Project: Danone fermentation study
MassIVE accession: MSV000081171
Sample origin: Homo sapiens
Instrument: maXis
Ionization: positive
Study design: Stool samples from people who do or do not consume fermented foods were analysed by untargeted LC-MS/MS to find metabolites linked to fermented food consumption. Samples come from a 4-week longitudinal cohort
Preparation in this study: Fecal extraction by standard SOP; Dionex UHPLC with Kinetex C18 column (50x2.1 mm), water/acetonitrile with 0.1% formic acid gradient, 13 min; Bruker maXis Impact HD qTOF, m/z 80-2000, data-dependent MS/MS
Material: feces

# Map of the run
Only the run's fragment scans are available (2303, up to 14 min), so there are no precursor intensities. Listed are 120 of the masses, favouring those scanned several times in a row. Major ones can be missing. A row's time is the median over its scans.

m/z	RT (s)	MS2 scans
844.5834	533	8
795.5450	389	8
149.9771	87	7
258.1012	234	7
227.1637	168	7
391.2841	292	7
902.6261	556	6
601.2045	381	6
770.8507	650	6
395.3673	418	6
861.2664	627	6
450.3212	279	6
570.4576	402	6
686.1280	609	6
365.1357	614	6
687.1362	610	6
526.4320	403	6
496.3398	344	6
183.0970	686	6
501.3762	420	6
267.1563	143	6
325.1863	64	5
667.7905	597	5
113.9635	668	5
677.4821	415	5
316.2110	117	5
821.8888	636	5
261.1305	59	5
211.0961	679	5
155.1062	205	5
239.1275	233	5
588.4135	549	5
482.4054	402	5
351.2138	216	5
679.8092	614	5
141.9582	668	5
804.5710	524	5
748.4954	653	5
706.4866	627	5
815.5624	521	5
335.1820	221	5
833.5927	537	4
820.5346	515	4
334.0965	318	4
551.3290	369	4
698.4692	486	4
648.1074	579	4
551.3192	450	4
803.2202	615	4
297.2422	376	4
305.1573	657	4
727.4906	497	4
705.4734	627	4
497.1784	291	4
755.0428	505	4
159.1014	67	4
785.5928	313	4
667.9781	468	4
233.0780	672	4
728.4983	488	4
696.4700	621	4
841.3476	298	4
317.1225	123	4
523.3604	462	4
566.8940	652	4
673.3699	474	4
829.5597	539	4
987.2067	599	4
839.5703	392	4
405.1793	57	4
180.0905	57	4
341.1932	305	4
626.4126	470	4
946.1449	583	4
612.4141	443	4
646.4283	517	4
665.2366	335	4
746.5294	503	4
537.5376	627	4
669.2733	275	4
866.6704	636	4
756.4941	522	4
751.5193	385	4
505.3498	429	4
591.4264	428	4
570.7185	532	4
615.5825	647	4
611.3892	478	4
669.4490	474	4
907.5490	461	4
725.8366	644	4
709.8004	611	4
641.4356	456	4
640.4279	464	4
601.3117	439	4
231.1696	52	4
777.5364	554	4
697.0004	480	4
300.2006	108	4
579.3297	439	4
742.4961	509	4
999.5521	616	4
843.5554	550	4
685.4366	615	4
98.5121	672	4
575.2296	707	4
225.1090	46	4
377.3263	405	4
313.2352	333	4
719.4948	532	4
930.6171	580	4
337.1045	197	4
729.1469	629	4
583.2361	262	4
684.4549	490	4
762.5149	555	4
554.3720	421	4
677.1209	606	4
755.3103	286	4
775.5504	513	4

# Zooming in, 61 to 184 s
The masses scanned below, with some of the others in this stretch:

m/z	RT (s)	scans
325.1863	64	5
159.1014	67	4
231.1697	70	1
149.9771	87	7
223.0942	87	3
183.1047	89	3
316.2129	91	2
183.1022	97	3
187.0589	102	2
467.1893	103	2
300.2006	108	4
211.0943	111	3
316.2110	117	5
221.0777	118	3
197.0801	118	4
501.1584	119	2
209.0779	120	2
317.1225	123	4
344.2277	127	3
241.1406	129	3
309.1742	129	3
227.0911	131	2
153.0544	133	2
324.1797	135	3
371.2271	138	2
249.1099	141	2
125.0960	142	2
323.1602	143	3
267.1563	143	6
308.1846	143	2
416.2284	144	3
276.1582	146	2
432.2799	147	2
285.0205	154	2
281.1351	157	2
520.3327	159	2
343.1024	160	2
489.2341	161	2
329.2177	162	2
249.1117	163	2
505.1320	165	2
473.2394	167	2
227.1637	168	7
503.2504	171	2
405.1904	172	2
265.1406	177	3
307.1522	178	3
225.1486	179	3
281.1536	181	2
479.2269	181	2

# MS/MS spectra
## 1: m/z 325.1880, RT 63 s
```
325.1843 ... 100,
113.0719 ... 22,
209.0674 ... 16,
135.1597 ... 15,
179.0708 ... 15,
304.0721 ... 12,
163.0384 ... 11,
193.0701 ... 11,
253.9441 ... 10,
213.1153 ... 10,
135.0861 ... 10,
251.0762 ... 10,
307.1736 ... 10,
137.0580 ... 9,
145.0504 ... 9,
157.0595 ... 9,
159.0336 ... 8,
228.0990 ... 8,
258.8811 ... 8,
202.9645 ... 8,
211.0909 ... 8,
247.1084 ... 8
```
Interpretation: No annotation.

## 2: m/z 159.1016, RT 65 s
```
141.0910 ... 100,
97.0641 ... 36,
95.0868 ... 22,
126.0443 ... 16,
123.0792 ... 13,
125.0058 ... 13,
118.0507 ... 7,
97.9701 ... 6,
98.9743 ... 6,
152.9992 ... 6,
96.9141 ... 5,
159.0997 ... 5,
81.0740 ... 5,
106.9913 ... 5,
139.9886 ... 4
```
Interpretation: Ion C8H15O3+, likely [M+H]+ of C8H14O3; structure open. This scan alone may not settle the call. Estimated probability 0.91.
Peaks:
  97.0641 = C6H9O+ loss of C2H6O2
  141.0910 = C8H13O2+ loss of H2O
  159.0997 = precursor

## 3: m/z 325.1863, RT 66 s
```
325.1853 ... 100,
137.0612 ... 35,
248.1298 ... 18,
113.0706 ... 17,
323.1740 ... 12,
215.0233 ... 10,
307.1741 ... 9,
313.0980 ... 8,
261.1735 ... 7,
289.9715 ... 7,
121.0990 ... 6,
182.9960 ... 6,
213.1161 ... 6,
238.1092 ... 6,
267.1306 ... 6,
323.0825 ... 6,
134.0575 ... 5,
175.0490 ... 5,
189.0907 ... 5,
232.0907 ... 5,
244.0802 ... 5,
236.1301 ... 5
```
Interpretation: Small ions: 113.0706 C5H9N2O+.

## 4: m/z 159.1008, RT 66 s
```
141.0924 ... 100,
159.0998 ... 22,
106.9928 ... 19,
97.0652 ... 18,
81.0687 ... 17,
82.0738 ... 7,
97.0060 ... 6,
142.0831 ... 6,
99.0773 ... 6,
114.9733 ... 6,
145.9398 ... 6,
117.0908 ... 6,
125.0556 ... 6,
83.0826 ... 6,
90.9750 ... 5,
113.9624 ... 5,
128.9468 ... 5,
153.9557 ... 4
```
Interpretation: The ion is C8H15O3+. This scan alone may not settle the call.

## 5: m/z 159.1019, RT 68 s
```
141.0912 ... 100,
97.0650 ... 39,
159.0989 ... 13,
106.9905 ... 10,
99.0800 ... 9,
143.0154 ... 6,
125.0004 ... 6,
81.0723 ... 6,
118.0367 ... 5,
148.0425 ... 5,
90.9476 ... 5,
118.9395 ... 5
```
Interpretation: Ion C8H15O3+, likely [M+H]+ of C8H14O3; structure open. This scan alone may not settle the call. Estimated probability 0.89.
Peaks:
  97.0650 = C6H9O+ loss of C2H6O2
  99.0800 = C6H11O+ loss of C2H4O2
  141.0912 = C8H13O2+ loss of H2O

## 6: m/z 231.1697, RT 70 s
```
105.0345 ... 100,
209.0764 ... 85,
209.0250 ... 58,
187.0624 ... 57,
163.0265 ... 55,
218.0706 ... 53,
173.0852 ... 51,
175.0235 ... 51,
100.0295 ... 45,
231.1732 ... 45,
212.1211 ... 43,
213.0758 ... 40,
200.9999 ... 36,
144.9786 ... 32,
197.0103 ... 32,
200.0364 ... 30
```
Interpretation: The ion is C11H23N2O3+. This scan alone may not settle the call. Some main peaks are unassigned, so the spectrum may be mixed.

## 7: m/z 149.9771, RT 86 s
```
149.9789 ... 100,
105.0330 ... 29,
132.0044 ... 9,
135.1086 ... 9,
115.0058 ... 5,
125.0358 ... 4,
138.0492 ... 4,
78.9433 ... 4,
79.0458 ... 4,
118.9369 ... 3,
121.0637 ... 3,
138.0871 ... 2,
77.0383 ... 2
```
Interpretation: Unassigned.

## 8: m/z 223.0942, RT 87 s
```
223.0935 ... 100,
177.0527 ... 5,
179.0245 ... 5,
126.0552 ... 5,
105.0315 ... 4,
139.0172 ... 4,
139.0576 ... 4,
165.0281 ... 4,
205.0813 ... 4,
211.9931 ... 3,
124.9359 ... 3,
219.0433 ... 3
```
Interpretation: Best ion formula, uncertain: C10H16NaO4+. This scan alone may not settle the call.

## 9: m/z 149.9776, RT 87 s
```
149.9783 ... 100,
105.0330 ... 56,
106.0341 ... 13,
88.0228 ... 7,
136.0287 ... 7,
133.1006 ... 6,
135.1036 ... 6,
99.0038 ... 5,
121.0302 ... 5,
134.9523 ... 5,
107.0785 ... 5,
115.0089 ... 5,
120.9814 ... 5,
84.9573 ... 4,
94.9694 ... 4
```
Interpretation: No annotation.

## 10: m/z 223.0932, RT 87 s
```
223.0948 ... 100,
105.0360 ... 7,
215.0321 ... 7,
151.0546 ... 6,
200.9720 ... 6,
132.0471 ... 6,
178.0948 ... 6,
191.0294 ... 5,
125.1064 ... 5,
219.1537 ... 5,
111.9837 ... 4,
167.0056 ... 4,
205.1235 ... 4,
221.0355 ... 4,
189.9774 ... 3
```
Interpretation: Best ion formula, uncertain: C10H16NaO4+. This scan alone may not settle the call.

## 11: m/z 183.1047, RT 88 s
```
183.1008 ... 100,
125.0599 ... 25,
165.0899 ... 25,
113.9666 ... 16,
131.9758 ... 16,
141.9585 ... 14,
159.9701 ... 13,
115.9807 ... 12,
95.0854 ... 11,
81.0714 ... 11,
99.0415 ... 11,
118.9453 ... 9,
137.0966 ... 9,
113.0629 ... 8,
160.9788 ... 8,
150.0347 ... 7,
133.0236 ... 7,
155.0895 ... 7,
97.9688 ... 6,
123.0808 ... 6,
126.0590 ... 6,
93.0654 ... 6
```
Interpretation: No confident match or formula.

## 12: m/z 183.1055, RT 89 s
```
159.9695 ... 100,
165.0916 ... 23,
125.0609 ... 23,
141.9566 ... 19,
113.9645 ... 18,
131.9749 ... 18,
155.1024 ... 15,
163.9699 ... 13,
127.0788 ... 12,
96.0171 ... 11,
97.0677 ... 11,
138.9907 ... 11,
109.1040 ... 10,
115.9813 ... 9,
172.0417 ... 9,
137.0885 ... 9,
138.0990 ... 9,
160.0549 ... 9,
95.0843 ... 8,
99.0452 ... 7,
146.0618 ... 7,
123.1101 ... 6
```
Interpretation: Likely inorganic or metal-containing ion. This scan alone may not settle the call. Estimated probability 0.78.

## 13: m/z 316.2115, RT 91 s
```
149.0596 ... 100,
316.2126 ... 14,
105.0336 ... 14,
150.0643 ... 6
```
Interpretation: The ion is C16H30NO5+. This scan alone may not settle the call. Estimated probability 0.95.
Peaks:
  105.0336 = C7H5O+
  149.0596 = C9H9O2+
  316.2126 = precursor

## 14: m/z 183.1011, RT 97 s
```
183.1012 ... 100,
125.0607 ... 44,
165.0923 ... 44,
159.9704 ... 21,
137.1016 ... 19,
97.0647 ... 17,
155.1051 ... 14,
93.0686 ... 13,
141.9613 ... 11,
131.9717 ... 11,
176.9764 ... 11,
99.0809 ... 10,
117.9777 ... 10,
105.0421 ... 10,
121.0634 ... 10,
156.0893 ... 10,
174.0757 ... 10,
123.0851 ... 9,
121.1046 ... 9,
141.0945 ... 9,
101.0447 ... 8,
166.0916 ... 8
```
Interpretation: The ion is C10H15O3+. This scan alone may not settle the call.

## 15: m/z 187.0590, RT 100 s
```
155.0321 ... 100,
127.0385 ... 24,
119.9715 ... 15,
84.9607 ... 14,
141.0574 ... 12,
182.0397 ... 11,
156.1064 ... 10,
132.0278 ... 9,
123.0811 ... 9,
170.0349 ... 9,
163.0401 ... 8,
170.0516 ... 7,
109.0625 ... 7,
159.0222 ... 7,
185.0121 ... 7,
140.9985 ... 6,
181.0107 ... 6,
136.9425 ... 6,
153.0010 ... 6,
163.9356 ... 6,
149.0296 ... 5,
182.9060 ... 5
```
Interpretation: Neutral losses: CH4O to 155.0321, C2H4O2 to 127.0385. Small ions: 127.0385 C6H7O3+.

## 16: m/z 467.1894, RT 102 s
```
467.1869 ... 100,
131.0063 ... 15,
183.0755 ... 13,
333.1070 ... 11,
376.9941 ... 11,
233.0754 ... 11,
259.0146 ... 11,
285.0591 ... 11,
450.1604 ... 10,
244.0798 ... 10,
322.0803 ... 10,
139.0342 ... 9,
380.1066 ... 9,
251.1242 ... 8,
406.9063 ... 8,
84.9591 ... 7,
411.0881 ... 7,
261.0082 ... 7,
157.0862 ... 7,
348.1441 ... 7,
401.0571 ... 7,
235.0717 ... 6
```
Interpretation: Best ion formula, uncertain: C21H32NaO10+. This scan alone may not settle the call.

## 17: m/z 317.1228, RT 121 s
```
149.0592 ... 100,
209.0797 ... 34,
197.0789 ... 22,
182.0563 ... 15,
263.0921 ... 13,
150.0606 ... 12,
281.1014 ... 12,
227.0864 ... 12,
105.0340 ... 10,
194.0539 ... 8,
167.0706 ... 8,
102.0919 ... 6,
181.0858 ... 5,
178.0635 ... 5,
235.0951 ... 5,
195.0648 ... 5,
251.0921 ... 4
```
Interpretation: The ion is C14H21O8+. May be an in-source fragment. Estimated probability 0.98.
Peaks:
  105.0340 = C7H5O+
  149.0592 = C9H9O2+ loss of C5H12O6
  167.0706 = C9H11O3+ loss of C5H10O5
  181.0858 = C10H13O3+ loss of C4H8O5
  182.0563 = C9H10O4+•
  195.0648 = C10H11O4+ loss of C4H10O4
  209.0797 = C11H13O4+ loss of C3H8O4
  251.0921 = C13H15O5+
  281.1014 = C14H17O6+ loss of 2 H2O

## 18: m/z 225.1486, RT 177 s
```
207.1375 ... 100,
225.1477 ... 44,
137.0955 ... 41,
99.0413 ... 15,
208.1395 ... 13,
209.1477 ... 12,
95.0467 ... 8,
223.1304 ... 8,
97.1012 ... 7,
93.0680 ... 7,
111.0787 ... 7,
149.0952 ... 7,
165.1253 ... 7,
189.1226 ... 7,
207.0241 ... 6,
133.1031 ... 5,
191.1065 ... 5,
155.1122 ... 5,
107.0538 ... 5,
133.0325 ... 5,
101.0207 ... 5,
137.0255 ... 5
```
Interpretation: Ion C13H21O3+, likely [M+H]+ of C13H20O3; structure open. Estimated probability 0.73.
Peaks:
  97.1012 = C7H13+ loss of C6H8O3
  137.0955 = C9H13O+ loss of C4H8O2
  149.0952 = C10H13O+ loss of C3H8O2
  191.1065 = C12H15O2+
  207.1375 = C13H19O2+ loss of H2O
  225.1477 = precursor

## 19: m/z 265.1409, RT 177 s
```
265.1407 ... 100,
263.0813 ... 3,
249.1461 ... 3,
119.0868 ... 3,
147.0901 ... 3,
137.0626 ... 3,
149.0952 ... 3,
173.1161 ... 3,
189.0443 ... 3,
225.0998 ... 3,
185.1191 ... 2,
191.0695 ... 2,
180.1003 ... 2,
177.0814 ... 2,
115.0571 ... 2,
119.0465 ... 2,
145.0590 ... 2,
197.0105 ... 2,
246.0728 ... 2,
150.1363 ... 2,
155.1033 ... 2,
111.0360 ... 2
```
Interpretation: Best ion formula, uncertain: C13H22NaO4+. This scan alone may not settle the call.

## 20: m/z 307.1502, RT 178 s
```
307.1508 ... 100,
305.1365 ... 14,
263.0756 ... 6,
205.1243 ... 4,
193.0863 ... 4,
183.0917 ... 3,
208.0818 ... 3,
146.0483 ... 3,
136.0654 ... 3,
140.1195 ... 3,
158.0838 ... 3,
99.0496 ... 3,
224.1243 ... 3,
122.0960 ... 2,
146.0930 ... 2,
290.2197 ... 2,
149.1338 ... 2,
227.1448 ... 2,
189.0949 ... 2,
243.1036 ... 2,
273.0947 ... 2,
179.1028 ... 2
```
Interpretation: Best ion formula, uncertain: C15H24NaO5+. This scan alone may not settle the call.

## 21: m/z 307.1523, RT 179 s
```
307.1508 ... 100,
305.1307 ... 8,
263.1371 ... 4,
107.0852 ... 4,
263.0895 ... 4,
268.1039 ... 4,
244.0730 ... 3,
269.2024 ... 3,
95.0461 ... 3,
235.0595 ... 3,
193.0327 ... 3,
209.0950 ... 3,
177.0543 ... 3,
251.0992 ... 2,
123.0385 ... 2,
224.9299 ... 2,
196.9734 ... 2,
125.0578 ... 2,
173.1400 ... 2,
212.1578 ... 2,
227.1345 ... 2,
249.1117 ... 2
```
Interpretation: Best ion formula, uncertain: C15H24NaO5+. This scan alone may not settle the call.

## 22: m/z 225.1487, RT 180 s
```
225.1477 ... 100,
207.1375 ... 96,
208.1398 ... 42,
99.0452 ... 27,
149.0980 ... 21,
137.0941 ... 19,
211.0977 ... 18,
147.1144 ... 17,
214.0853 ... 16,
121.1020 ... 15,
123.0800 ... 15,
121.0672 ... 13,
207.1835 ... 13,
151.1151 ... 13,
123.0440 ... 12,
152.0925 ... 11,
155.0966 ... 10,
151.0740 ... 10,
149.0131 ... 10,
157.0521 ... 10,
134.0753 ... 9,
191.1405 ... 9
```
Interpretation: Best ion formula, uncertain: C13H21O3+.

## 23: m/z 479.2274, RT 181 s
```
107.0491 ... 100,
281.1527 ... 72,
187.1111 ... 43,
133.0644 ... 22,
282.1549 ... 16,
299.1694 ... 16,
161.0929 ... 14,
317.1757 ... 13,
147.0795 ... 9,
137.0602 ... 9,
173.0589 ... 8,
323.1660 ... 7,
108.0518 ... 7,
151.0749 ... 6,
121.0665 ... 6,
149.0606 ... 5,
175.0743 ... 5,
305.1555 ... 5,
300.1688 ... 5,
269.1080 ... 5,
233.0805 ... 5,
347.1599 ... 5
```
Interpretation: [M+H]+ of C25H34O9; a weak lead is OCC1OC(OC(CCc2ccc(O)cc2)CC(O)CCc2ccc(O)cc2)C(O)C(O)C1O or something close to it. Estimated probability 0.52. Likely class: Diarylheptanoids.
Peaks:
  107.0491 = C7H7O+
  133.0644 = C9H9O+
  137.0602 = C8H9O2+
  147.0795 = C10H11O+
  151.0749 = C9H11O2+
  173.0589 = C11H9O2+
  175.0743 = C11H11O2+
  187.1111 = C13H15O+
  233.0805 = C13H13O4+
  281.1527 = C19H21O2+ loss of C6H14O7
  299.1694 = C12H27O8+ loss of C13H8O
Possible structures for C25H34O9 [M+H]+ (probability):
  OCC1OC(OC(CCc2ccc(O)cc2)CC(O)CCc2ccc(O)cc2)C(O)C(O)C1O 0.32
  OCC1OC(OC(CCc2ccc(O)cc2)C(O)CCCc2ccc(O)cc2)C(O)C(O)C1O 0.04
  none of these 0.64

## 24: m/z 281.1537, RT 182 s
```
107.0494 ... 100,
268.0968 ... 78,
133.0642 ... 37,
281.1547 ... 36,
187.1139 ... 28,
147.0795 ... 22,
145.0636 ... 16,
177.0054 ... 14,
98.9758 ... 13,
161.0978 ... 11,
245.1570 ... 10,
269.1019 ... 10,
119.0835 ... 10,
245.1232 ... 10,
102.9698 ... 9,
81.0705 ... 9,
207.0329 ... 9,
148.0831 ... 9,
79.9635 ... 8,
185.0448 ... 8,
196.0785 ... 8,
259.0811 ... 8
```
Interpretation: Best ion formula, uncertain: C19H21O2+. Estimated probability 0.70.
Peaks:
  81.0705 = C6H9+
  107.0494 = C7H7O+ loss of C12H14O
  133.0642 = C9H9O+ loss of C10H12O
  145.0636 = C10H9O+ loss of C9H12O
  147.0795 = C10H11O+ loss of C9H10O
  281.1547 = precursor
Possible structures (probability):
  4-[7-(4-hydroxyphenyl)hepta-1,6-dienyl]phenol, Oc1ccc(C=CCCCC=Cc2ccc(O)cc2)cc1 as [M+H]+ 0.19
  1,7-bis(4-hydroxyphenyl)-(6E)-6-hepten-3-ol, Oc1ccc(C=CCCC(O)CCc2ccc(O)cc2)cc1 as [M+H-H2O]+ 0.11
  none of these 0.70

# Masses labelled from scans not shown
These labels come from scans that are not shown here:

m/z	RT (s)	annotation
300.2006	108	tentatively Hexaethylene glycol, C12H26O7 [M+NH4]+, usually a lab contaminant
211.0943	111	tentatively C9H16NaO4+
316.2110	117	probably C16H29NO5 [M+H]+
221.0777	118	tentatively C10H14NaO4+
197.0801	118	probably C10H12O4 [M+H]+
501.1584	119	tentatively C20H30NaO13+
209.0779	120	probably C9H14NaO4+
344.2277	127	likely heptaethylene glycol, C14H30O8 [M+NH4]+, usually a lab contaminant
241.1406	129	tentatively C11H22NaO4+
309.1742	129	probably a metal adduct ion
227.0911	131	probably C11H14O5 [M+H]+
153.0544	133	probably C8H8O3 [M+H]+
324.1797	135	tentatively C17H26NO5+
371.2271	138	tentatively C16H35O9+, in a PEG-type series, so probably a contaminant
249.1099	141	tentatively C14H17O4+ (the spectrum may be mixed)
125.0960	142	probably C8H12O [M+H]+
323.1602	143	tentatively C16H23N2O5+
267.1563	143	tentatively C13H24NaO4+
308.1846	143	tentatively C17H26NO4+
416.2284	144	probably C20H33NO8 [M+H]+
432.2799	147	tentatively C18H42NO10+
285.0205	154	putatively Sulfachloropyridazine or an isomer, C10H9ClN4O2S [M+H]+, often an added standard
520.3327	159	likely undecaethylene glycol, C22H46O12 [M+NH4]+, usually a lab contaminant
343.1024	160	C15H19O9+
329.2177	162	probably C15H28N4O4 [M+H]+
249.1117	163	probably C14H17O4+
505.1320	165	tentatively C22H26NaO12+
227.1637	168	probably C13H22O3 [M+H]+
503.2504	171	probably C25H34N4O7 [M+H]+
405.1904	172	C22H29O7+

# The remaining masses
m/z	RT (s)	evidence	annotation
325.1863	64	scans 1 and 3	not assigned
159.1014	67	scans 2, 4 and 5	probably C8H14O3 [M+H]+
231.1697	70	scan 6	probably C11H23N2O3+ (the spectrum may be mixed)
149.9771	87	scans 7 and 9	not assigned
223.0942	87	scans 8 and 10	tentatively C10H16NaO4+
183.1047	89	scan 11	not assigned
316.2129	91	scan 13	probably C16H30NO5+
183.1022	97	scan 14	probably C10H15O3+
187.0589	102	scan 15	not assigned
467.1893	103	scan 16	tentatively C21H32NaO10+
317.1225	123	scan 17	C14H21O8+
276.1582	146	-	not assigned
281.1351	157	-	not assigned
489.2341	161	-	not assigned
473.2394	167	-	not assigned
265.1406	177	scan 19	tentatively C13H22NaO4+
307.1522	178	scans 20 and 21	tentatively C15H24NaO5+
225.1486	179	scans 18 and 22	probably C13H20O3 [M+H]+
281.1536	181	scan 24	tentatively C19H21O2+
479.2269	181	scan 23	tentatively OCC1OC(OC(CCc2ccc(O)cc2)CC(O)CCc2ccc(O)cc2)C(O)C(O)C1O or an isomer, C25H34O9 [M+H]+